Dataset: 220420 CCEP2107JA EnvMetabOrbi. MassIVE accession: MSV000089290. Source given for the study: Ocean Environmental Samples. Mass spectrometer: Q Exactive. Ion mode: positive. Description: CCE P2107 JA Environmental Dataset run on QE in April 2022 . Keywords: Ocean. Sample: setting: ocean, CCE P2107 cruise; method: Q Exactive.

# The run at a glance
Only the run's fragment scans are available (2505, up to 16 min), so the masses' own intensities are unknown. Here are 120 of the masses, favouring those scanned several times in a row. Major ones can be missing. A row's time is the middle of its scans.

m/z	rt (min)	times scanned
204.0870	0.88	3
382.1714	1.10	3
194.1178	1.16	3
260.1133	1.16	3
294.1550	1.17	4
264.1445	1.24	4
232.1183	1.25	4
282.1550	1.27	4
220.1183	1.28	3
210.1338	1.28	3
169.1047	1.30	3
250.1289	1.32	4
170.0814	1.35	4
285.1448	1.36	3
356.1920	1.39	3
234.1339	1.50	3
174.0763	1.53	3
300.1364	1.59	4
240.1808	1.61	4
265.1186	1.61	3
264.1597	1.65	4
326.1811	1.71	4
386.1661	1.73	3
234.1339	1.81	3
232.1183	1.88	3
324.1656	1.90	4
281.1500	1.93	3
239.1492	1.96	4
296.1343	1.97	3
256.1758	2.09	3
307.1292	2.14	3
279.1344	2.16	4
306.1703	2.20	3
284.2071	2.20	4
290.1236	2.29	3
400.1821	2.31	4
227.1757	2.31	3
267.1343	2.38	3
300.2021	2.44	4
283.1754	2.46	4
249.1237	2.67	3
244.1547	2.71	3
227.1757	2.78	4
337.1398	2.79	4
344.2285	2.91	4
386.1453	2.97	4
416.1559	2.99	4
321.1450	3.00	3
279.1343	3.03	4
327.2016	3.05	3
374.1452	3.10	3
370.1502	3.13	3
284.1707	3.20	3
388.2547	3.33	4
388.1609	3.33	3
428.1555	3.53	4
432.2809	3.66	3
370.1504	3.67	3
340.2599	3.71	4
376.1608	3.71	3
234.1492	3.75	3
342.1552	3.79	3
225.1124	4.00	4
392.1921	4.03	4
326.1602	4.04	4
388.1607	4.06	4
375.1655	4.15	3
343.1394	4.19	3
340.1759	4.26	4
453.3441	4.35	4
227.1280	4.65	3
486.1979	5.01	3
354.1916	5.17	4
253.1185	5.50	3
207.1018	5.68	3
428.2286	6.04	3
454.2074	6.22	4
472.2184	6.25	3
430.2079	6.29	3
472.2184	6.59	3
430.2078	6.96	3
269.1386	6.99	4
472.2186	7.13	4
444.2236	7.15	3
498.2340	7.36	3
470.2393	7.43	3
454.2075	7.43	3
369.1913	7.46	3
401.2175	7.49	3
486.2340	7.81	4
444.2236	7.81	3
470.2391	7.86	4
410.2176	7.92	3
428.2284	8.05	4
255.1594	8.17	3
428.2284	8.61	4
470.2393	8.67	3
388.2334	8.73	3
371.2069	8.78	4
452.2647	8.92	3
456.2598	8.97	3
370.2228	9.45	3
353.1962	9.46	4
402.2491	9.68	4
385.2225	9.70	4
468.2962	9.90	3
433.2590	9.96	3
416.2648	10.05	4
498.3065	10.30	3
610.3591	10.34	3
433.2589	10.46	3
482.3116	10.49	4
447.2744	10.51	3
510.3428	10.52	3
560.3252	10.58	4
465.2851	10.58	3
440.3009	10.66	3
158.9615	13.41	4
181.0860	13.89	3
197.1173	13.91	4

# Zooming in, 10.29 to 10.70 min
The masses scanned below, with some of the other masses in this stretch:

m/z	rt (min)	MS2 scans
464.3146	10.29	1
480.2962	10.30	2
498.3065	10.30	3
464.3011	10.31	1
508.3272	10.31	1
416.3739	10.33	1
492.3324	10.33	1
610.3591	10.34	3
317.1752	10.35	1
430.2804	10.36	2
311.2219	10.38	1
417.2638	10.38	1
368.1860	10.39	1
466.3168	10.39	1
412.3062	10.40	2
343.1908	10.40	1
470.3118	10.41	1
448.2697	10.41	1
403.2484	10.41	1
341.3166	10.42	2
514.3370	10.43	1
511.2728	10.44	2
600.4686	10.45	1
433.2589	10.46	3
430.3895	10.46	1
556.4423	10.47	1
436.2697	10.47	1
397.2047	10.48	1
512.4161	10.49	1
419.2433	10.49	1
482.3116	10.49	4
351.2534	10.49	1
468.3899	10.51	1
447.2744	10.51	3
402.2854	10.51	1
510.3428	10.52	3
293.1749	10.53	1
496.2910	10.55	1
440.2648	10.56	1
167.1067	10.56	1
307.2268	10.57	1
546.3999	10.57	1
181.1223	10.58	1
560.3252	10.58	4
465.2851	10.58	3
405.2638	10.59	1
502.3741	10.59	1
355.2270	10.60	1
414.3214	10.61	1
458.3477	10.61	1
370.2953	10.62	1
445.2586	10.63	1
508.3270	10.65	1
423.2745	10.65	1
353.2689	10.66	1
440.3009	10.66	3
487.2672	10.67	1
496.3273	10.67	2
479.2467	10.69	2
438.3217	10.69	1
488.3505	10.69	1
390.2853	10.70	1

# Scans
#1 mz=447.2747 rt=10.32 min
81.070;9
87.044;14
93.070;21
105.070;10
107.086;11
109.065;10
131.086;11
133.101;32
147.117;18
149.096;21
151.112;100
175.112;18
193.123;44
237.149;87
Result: Tentatively CCC=CCC1C(=O)CCC1CC(=O)OCCOC(=O)CC1CCC(=O)C1CC=CCC or a related isomer (C26H38O6, [M+H]+). Estimated probability 0.52.
Structure candidates for C26H38O6 [M+H]+, most likely first: 0.29 CCC=CCC1C(=O)CCC1CC(=O)OCCOC(=O)CC1CCC(=O)C1CC=CCC; 0.71 none of these
Peaks: 237.149 = C14H21O3+; 193.123 = C12H17O2+; 175.112 = C12H15O+; 151.112 = C10H15O+; 149.096 = C10H13O+; 147.117 = C11H15+; 133.101 = C10H13+; 131.086 = C10H11+; 109.065 = C7H9O+; 107.086 = C8H11+; 105.070 = C8H9+; 93.070 = C7H9+; 87.044 = C4H7O2+; 81.070 = C6H9+

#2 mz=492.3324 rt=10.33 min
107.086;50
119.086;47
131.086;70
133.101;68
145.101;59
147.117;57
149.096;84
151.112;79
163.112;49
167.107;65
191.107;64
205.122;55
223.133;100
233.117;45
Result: The ion is C28H46NO6+. Estimated probability 1.00.
Peaks: 233.117 = C14H17O3+; 223.133 = C13H19O3+; 205.122 = C13H17O2+; 191.107 = C12H15O2+; 167.107 = C10H15O2+; 163.112 = C11H15O+; 151.112 = C10H15O+; 149.096 = C10H13O+; 147.117 = C11H15+; 145.101 = C11H13+; 133.101 = C10H13+; 131.086 = C10H11+; 119.086 = C9H11+; 107.086 = C8H11+

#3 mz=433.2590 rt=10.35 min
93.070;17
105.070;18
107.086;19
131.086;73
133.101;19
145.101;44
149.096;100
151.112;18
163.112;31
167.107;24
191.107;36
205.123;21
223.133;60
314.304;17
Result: Likely formula C25H36O6 ([M+H]+, ion C25H37O6+). Estimated probability 0.87.
Peaks: 223.133 = C13H19O3+; 205.123 = C13H17O2+; 191.107 = C12H15O2+; 167.107 = C10H15O2+; 163.112 = C11H15O+; 151.112 = C10H15O+; 149.096 = C10H13O+; 145.101 = C11H13+; 133.101 = C10H13+; 131.086 = C10H11+; 107.086 = C8H11+; 105.070 = C8H9+; 93.070 = C7H9+

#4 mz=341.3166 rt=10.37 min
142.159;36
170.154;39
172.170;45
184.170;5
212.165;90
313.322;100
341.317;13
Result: Likely formula C20H40N2O2 ([M+H]+, ion C20H41N2O2+). Estimated probability 0.99.
Peaks: 341.317 = C20H41N2O2+ precursor; 313.322 = C19H41N2O+ (loss of CO); 212.165 = C12H22NO2+; 184.170 = C11H22NO+; 172.170 = C10H22NO+; 170.154 = C10H20NO+; 142.159 = C9H20N+

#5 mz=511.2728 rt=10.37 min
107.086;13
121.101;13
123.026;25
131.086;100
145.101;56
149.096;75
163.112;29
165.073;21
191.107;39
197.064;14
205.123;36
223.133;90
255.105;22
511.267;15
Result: Formula candidates: C27H43O7S+ 0.81. Top candidate: [M+H]+ of C27H42O7S. If C27H43O7S+: peaks explained: 255.105 C13H19O3S+, 223.133 C13H19O3+, 205.123 C13H17O2+, 197.064 C10H13O2S+, 191.107 C12H15O2+, 165.073 C10H13S+, 163.112 C11H15O+, 149.096 C10H13O+, 145.101 C11H13+, 131.086 C10H11+, 123.026 C7H7S+, 121.101 C9H13+, 107.086 C8H11+.

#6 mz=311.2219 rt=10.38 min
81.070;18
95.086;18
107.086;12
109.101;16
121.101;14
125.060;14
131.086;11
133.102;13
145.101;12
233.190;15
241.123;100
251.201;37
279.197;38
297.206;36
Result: The ion is C18H31O4+. Estimated probability 0.91.
Peaks: 297.206 = C17H29O4+ (loss of CH2); 251.201 = C16H27O2+ (loss of C2H4O2); 233.190 = C16H25O+ (loss of C2H6O3); 145.101 = C11H13+; 133.102 = C10H13+; 131.086 = C10H11+; 125.060 = C7H9O2+; 121.101 = C9H13+; 109.101 = C8H13+; 107.086 = C8H11+; 95.086 = C7H11+; 81.070 = C6H9+

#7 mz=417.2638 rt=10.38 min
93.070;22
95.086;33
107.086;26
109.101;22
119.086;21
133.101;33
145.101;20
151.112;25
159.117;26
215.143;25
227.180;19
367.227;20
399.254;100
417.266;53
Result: The ion is C25H37O5+. Estimated probability 0.99.
Peaks: 417.266 = C25H37O5+ precursor; 399.254 = C25H35O4+ (loss of H2O); 367.227 = C24H31O3+; 227.180 = C17H23+; 215.143 = C15H19O+; 159.117 = C12H15+; 151.112 = C10H15O+; 145.101 = C11H13+; 133.101 = C10H13+; 119.086 = C9H11+; 109.101 = C8H13+; 107.086 = C8H11+; 95.086 = C7H11+; 93.070 = C7H9+

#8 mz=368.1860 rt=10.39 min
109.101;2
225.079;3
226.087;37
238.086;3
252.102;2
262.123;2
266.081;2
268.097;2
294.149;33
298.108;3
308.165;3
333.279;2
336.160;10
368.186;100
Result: The ion is C22H26NO4+. Estimated probability 1.00.
Peaks: 368.186 = C22H26NO4+ precursor; 336.160 = C21H22NO3+ (loss of CH4O); 308.165 = C20H22NO2+ (loss of C2H4O2); 298.108 = C17H16NO4+ (loss of C5H10); 294.149 = C19H20NO2+ (loss of C3H6O2); 268.097 = C16H14NO3+; 266.081 = C16H12NO3+; 262.123 = C18H16NO+; 252.102 = C16H14NO2+; 238.086 = C15H12NO2+; 226.087 = C14H12NO2+; 109.101 = C8H13+

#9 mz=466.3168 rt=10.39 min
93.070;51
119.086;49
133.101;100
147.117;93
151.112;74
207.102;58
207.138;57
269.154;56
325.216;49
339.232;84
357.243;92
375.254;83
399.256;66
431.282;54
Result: Likely formula C26H40O6 ([M+NH4]+, ion C26H44NO6+). Estimated probability 0.98.
Peaks: 375.254 = C23H35O4+ (loss of C3H9NO2); 357.243 = C23H33O3+; 339.232 = C23H31O2+; 207.138 = C13H19O2+; 207.102 = C12H15O3+; 151.112 = C10H15O+; 147.117 = C11H15+; 133.101 = C10H13+; 119.086 = C9H11+; 93.070 = C7H9+

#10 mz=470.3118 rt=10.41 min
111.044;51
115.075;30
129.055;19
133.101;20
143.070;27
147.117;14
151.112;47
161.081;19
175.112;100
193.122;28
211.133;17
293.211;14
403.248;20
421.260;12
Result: The ion is C25H44NO7+. Estimated probability 1.00.
Peaks: 421.260 = C24H37O6+; 403.248 = C24H35O5+; 293.211 = C18H29O3+; 211.133 = C12H19O3+; 193.122 = C12H17O2+; 175.112 = C12H15O+; 161.081 = C7H13O4+; 151.112 = C10H15O+; 147.117 = C11H15+; 143.070 = C7H11O3+; 133.101 = C10H13+; 129.055 = C6H9O3+; 115.075 = C6H11O2+; 111.044 = C6H7O2+

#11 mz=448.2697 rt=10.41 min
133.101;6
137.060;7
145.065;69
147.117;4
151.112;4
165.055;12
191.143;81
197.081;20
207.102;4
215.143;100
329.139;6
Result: Tentative composition C25H38NO6+. Estimated probability 0.67.
Peaks: 215.143 = C15H19O+; 207.102 = C12H15O3+; 197.081 = C10H13O4+; 191.143 = C13H19O+; 165.055 = C9H9O3+; 151.112 = C10H15O+; 147.117 = C11H15+; 145.065 = C10H9O+; 137.060 = C8H9O2+; 133.101 = C10H13+

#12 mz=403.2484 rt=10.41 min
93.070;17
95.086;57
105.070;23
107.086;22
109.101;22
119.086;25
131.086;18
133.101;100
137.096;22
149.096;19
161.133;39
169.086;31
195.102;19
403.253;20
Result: The ion is C24H35O5+. Estimated probability 1.00.
Peaks: 403.253 = C24H35O5+ precursor; 195.102 = C11H15O3+; 169.086 = C9H13O3+; 161.133 = C12H17+; 149.096 = C10H13O+; 137.096 = C9H13O+; 133.101 = C10H13+; 131.086 = C10H11+; 119.086 = C9H11+; 109.101 = C8H13+; 107.086 = C8H11+; 105.070 = C8H9+; 95.086 = C7H11+; 93.070 = C7H9+

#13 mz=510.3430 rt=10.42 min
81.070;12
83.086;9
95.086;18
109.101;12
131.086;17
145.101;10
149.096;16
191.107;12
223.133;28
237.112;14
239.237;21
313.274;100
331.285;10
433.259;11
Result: Likely formula C28H44O7 ([M+NH4]+, ion C28H48NO7+). A better scan would help confirm this. Estimated probability 0.87.
Peaks: 433.259 = C25H37O6+; 331.285 = C19H39O4+; 313.274 = C19H37O3+; 239.237 = C16H31O+; 237.112 = C13H17O4+; 223.133 = C13H19O3+; 191.107 = C12H15O2+; 149.096 = C10H13O+; 145.101 = C11H13+; 131.086 = C10H11+; 109.101 = C8H13+; 95.086 = C7H11+; 83.086 = C6H11+; 81.070 = C6H9+

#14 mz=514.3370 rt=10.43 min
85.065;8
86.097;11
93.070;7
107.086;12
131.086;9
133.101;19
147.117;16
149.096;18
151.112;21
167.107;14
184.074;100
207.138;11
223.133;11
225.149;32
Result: Low-mass fragments fit 167.107 C10H15O2+, 151.112 C10H15O+, 149.096 C10H13O+, 147.117 C11H15+, 133.101 C10H13+, 131.086 C10H11+, 107.086 C8H11+, 93.070 C7H9+, 86.097 C5H12N+, 85.065 C5H9O+.

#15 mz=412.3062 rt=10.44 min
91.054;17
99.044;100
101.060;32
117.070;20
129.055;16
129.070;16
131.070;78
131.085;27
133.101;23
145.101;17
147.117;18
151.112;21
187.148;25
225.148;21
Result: Likely formula C23H38O5 ([M+NH4]+, ion C23H42NO5+). Estimated probability 0.95.
Peaks: 225.148 = C13H21O3+; 187.148 = C14H19+; 151.112 = C10H15O+; 147.117 = C11H15+; 145.101 = C11H13+; 133.101 = C10H13+; 131.085 = C10H11+; 131.070 = C6H11O3+; 129.070 = C10H9+; 129.055 = C6H9O3+; 117.070 = C9H9+; 101.060 = C5H9O2+; 99.044 = C5H7O2+; 91.054 = C7H7+

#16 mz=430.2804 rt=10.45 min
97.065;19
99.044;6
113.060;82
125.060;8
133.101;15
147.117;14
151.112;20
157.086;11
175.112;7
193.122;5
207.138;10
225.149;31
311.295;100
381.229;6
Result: Likely formula C22H36O7 ([M+NH4]+, ion C22H40NO7+). Estimated probability 0.99.
Peaks: 311.295 = C20H39O2+; 225.149 = C13H21O3+; 207.138 = C13H19O2+; 193.122 = C12H17O2+; 175.112 = C12H15O+; 157.086 = C8H13O3+; 151.112 = C10H15O+; 147.117 = C11H15+; 133.101 = C10H13+; 125.060 = C7H9O2+; 113.060 = C6H9O2+; 99.044 = C5H7O2+; 97.065 = C6H9O+

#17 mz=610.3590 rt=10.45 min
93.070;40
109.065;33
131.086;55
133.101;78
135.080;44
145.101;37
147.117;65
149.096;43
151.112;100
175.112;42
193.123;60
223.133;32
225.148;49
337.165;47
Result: Likely formula C32H48O10 ([M+NH4]+, ion C32H52NO10+). Estimated probability 0.97.
Peaks: 337.165 = C18H25O6+; 225.148 = C13H21O3+; 223.133 = C13H19O3+; 193.123 = C12H17O2+; 175.112 = C12H15O+; 151.112 = C10H15O+; 149.096 = C10H13O+; 147.117 = C11H15+; 145.101 = C11H13+; 135.080 = C9H11O+; 133.101 = C10H13+; 131.086 = C10H11+; 109.065 = C7H9O+; 93.070 = C7H9+

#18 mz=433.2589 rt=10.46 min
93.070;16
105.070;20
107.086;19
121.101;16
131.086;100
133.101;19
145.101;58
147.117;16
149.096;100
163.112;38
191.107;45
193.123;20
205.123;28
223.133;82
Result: Likely formula C25H36O6 ([M+H]+, ion C25H37O6+). Estimated probability 0.87.
Peaks: 223.133 = C13H19O3+; 205.123 = C13H17O2+; 193.123 = C12H17O2+; 191.107 = C12H15O2+; 163.112 = C11H15O+; 149.096 = C10H13O+; 147.117 = C11H15+; 145.101 = C11H13+; 133.101 = C10H13+; 131.086 = C10H11+; 121.101 = C9H13+; 107.086 = C8H11+; 105.070 = C8H9+; 93.070 = C7H9+

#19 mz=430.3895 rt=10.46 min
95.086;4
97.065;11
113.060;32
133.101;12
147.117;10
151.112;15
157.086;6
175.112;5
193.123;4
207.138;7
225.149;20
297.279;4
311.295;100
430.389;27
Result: Tentative composition C25H52NO4+. Estimated probability 0.54.
Peaks: 430.389 = C25H52NO4+ precursor; 311.295 = C20H39O2+; 297.279 = C19H37O2+; 225.149 = C13H21O3+; 207.138 = C13H19O2+; 193.123 = C12H17O2+; 175.112 = C12H15O+; 157.086 = C8H13O3+; 151.112 = C10H15O+; 147.117 = C11H15+; 133.101 = C10H13+; 113.060 = C6H9O2+; 97.065 = C6H9O+; 95.086 = C7H11+

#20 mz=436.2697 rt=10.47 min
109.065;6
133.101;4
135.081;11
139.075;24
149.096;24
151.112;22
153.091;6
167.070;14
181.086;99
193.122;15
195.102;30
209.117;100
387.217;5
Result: Likely formula C24H34O6 ([M+NH4]+, ion C24H38NO6+). Estimated probability 0.99.
Peaks: 387.217 = C23H31O5+; 209.117 = C12H17O3+; 195.102 = C11H15O3+; 193.122 = C12H17O2+; 181.086 = C10H13O3+; 167.070 = C9H11O3+; 153.091 = C9H13O2+; 151.112 = C10H15O+; 149.096 = C10H13O+; 139.075 = C8H11O2+; 135.081 = C9H11O+; 133.101 = C10H13+; 109.065 = C7H9O+

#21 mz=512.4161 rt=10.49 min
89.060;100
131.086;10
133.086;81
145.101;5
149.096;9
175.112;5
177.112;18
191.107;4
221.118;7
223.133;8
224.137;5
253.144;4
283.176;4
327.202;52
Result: Likely formula C26H54O8 ([M+NH4]+, ion C26H58NO8+). Estimated probability 0.91.
Peaks: 327.202 = C14H31O8+; 283.176 = C12H27O7+; 253.144 = C14H21O4+; 223.133 = C13H19O3+; 221.118 = C13H17O3+; 191.107 = C12H15O2+; 177.112 = C8H17O4+; 175.112 = C12H15O+; 149.096 = C10H13O+; 145.101 = C11H13+; 133.086 = C6H13O3+; 131.086 = C10H11+; 89.060 = C4H9O2+

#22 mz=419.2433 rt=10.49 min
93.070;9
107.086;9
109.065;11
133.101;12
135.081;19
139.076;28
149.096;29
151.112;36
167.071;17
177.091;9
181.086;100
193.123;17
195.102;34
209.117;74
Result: Comes out with scan 20, and the two masses fit one molecule, C24H34O6, as [M+NH4]+ there and [M+H]+ here. So this ion is probably C24H35O6+.
Peaks: 209.117 = C12H17O3+; 195.102 = C11H15O3+; 193.123 = C12H17O2+; 181.086 = C10H13O3+; 177.091 = C11H13O2+; 167.071 = C9H11O3+; 151.112 = C10H15O+; 149.096 = C10H13O+; 139.076 = C8H11O2+; 135.081 = C9H11O+; 133.101 = C10H13+; 109.065 = C7H9O+; 107.086 = C8H11+; 93.070 = C7H9+

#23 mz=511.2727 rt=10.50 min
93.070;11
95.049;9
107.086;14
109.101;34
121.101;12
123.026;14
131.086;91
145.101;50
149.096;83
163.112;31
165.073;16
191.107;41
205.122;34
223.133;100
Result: Formula candidates: C27H43O7S+ 0.84. Top candidate: [M+H]+ of C27H42O7S. If C27H43O7S+: fragments: 223.133 C13H19O3+, 205.122 C13H17O2+, 191.107 C12H15O2+, 165.073 C10H13S+, 163.112 C11H15O+, 149.096 C10H13O+, 145.101 C11H13+, 131.086 C10H11+, 123.026 C7H7S+, 121.101 C9H13+, 109.101 C8H13+, 107.086 C8H11+, 95.049 C6H7O+, 93.070 C7H9+.

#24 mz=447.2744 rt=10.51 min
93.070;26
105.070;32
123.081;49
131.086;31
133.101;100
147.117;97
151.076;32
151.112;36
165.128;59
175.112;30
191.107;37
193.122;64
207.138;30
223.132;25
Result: Tentatively CCC=CCC1C(=O)CCC1CC(=O)OCCOC(=O)CC1CCC(=O)C1CC=CCC or a related isomer (C26H38O6, [M+H]+). Estimated probability 0.50.
Peaks: 207.138 = C13H19O2+; 193.122 = C12H17O2+; 191.107 = C12H15O2+; 175.112 = C12H15O+; 165.128 = C11H17O+; 151.112 = C10H15O+; 151.076 = C9H11O2+; 147.117 = C11H15+; 133.101 = C10H13+; 131.086 = C10H11+; 123.081 = C8H11O+; 105.070 = C8H9+; 93.070 = C7H9+

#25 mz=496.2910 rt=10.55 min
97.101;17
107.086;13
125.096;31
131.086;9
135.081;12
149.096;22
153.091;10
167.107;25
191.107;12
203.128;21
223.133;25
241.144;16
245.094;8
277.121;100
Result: Low-mass fragments fit 167.107 C10H15O2+, 153.091 C9H13O2+, 149.096 C10H13O+, 135.081 C9H11O+, 131.086 C10H11+, 125.096 C8H13O+, 107.086 C8H11+, 97.101 C7H13+.

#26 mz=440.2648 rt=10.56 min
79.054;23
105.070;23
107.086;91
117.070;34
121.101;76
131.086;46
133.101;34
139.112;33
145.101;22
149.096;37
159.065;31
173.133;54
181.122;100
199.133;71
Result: The ion is C23H38NO7+. Estimated probability 0.99.
Peaks: 199.133 = C11H19O3+; 181.122 = C11H17O2+; 173.133 = C13H17+; 159.065 = C7H11O4+; 149.096 = C10H13O+; 145.101 = C11H13+; 139.112 = C9H15O+; 133.101 = C10H13+; 131.086 = C10H11+; 121.101 = C9H13+; 117.070 = C9H9+; 107.086 = C8H11+; 105.070 = C8H9+; 79.054 = C6H7+

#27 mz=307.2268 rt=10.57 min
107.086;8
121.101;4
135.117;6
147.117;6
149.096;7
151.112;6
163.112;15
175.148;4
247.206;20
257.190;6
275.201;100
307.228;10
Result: Likely formula C19H30O3 ([M+H]+, ion C19H31O3+). Estimated probability 0.92.
Peaks: 307.228 = C19H31O3+ precursor; 275.201 = C18H27O2+ (loss of CH4O); 257.190 = C18H25O+; 247.206 = C17H27O+ (loss of C2H4O2); 175.148 = C13H19+; 163.112 = C11H15O+; 151.112 = C10H15O+; 149.096 = C10H13O+; 147.117 = C11H15+; 135.117 = C10H15+; 121.101 = C9H13+; 107.086 = C8H11+

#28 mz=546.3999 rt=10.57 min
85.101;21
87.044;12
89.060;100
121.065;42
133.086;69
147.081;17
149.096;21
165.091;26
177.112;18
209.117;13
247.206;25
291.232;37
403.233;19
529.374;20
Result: Tentatively CCCCCCCCCc1ccc(OCCOCCOCCOCCOCCOCCOCCO)cc1 or a related isomer (C29H52O8, [M+NH4]+). Estimated probability 0.52.
Structure candidates for C29H52O8 [M+NH4]+, most likely first: 0.23 CCCCCCCCCc1ccc(OCCOCCOCCOCCOCCOCCOCCO)cc1; 0.11 CCCCCCC(C)(C)c1ccc(OCCOCCOCCOCCOCCOCCOCCO)cc1; 0.05 CCCCCCCCCc1ccccc1OCCOCCOCCOCCOCCOCCOCCO; 0.04 CCC(C)CCC(CC)c1ccc(OCCOCCOCCOCCOCCOCCOCCO)cc1; 0.57 none of these
Peaks: 529.374 = C29H53O8+ (loss of NH3); 403.233 = C20H35O8+; 291.232 = C19H31O2+; 247.206 = C17H27O+; 209.117 = C12H17O3+; 165.091 = C10H13O2+; 149.096 = C10H13O+; 147.081 = C10H11O+; 121.065 = C8H9O+; 87.044 = C4H7O2+; 85.101 = C6H13+

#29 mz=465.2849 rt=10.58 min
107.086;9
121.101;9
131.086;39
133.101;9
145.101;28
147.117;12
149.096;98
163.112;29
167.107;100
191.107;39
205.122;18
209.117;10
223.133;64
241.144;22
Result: The ion is C26H41O7+. Estimated probability 0.97.
Peaks: 241.144 = C13H21O4+; 223.133 = C13H19O3+; 209.117 = C12H17O3+; 205.122 = C13H17O2+; 191.107 = C12H15O2+; 167.107 = C10H15O2+; 163.112 = C11H15O+; 149.096 = C10H13O+; 147.117 = C11H15+; 145.101 = C11H13+; 133.101 = C10H13+; 131.086 = C10H11+; 121.101 = C9H13+; 107.086 = C8H11+

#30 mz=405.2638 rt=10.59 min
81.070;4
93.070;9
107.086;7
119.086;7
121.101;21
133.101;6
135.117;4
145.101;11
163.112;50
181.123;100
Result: The ion is C24H37O5+. Estimated probability 0.97.
Peaks: 181.123 = C11H17O2+; 163.112 = C11H15O+; 145.101 = C11H13+; 135.117 = C10H15+; 133.101 = C10H13+; 121.101 = C9H13+; 119.086 = C9H11+; 107.086 = C8H11+; 93.070 = C7H9+; 81.070 = C6H9+

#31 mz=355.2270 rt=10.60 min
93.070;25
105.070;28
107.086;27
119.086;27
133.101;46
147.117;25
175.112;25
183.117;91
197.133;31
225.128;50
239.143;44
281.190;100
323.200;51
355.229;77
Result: The ion is C23H31O3+. Estimated probability 1.00.
Peaks: 355.229 = C23H31O3+ precursor; 323.200 = C22H27O2+ (loss of CH4O); 281.190 = C20H25O+ (loss of C3H6O2); 239.143 = C17H19O+; 225.128 = C16H17O+; 197.133 = C15H17+; 183.117 = C14H15+; 175.112 = C12H15O+; 147.117 = C11H15+; 133.101 = C10H13+; 119.086 = C9H11+; 107.086 = C8H11+; 105.070 = C8H9+; 93.070 = C7H9+

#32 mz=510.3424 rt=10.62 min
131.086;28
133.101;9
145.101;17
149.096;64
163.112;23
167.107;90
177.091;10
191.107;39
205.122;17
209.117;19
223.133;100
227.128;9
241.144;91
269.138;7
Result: Likely formula C28H44O7 ([M+NH4]+, ion C28H48NO7+). Estimated probability 0.93.
Peaks: 269.138 = C14H21O5+; 241.144 = C13H21O4+; 227.128 = C12H19O4+; 223.133 = C13H19O3+; 209.117 = C12H17O3+; 205.122 = C13H17O2+; 191.107 = C12H15O2+; 177.091 = C11H13O2+; 167.107 = C10H15O2+; 163.112 = C11H15O+; 149.096 = C10H13O+; 145.101 = C11H13+; 133.101 = C10H13+; 131.086 = C10H11+

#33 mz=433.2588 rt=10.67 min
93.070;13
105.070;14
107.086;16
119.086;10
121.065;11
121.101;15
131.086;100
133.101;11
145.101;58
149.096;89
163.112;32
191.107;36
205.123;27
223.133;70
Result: The ion is C25H37O6+. Estimated probability 1.00.
Peaks: 223.133 = C13H19O3+; 205.123 = C13H17O2+; 191.107 = C12H15O2+; 163.112 = C11H15O+; 149.096 = C10H13O+; 145.101 = C11H13+; 133.101 = C10H13+; 131.086 = C10H11+; 121.101 = C9H13+; 121.065 = C8H9O+; 119.086 = C9H11+; 107.086 = C8H11+; 105.070 = C8H9+; 93.070 = C7H9+

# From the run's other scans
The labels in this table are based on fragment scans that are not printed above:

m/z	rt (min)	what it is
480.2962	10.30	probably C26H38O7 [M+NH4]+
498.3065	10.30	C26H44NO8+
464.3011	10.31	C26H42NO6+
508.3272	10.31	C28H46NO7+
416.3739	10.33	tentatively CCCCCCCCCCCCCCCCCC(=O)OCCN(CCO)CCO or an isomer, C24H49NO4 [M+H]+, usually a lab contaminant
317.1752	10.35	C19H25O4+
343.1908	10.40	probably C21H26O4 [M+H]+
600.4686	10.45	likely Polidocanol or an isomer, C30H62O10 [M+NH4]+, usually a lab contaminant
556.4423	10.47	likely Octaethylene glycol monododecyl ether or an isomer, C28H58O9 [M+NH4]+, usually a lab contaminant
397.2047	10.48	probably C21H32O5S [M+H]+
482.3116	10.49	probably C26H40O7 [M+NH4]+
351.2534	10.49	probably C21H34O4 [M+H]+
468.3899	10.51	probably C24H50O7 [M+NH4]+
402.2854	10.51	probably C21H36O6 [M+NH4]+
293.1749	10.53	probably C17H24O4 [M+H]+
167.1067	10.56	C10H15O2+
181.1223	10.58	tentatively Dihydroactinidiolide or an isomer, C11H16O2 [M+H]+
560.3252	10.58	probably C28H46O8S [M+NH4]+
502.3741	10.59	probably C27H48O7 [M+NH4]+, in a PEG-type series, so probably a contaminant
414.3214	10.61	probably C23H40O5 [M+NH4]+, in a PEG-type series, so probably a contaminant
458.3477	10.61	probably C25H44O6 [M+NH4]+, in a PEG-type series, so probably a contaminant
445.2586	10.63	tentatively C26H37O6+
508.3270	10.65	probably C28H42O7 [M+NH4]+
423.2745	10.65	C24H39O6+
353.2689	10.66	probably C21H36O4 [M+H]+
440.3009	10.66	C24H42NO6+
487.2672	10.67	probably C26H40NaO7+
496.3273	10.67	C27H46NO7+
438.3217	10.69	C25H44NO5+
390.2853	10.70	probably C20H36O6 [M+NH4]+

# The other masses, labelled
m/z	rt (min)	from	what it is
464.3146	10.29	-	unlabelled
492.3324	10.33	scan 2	C28H46NO6+
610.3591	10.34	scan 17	probably C32H48O10 [M+NH4]+
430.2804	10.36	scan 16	probably C22H36O7 [M+NH4]+
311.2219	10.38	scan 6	C18H31O4+
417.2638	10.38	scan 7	C25H37O5+
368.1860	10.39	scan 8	C22H26NO4+
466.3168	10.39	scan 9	probably C26H40O6 [M+NH4]+
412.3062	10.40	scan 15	probably C23H38O5 [M+NH4]+
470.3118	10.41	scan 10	C25H44NO7+
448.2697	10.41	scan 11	tentatively C25H38NO6+
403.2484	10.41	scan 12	C24H35O5+
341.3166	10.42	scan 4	probably C20H40N2O2 [M+H]+
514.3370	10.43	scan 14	unlabelled
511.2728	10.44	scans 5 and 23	unlabelled
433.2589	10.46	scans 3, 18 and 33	probably C25H36O6 [M+H]+
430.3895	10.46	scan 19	tentatively C25H52NO4+
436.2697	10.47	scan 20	probably C24H34O6 [M+NH4]+
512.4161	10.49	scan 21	probably C26H54O8 [M+NH4]+
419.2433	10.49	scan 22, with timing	probably [M+H]+ of the molecule that gives 436.2697 (C24H34O6)
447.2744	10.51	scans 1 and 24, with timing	tentatively CCC=CCC1C(=O)CCC1CC(=O)OCCOC(=O)CC1CCC(=O)C1CC=CCC or an isomer, C26H38O6 [M+H]+, though it may just be [M+H-H2O]+ of the molecule that gives 482.3116 (C26H40O7)
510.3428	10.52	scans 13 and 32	probably C28H44O7 [M+NH4]+
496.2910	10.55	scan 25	unlabelled
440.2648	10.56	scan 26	C23H38NO7+
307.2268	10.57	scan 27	probably C19H30O3 [M+H]+
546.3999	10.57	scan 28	tentatively CCCCCCCCCc1ccc(OCCOCCOCCOCCOCCOCCOCCO)cc1 or an isomer, C29H52O8 [M+NH4]+, usually a lab contaminant
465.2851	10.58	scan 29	C26H41O7+
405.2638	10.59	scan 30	C24H37O5+
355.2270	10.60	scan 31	C23H31O3+
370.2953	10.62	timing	probably [M+NH4]+ of the molecule that gives 353.2689 (C21H36O4)
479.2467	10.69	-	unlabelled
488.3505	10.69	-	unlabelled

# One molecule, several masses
- At 10.47 min, 2 masses probably come from one molecule, C24H34O6: 436.2697 [M+NH4]+ and 419.2433 [M+H]+.
- At 10.66 min, 2 masses probably come from one molecule, C21H36O4: 353.2689 [M+H]+ and 370.2953 [M+NH4]+.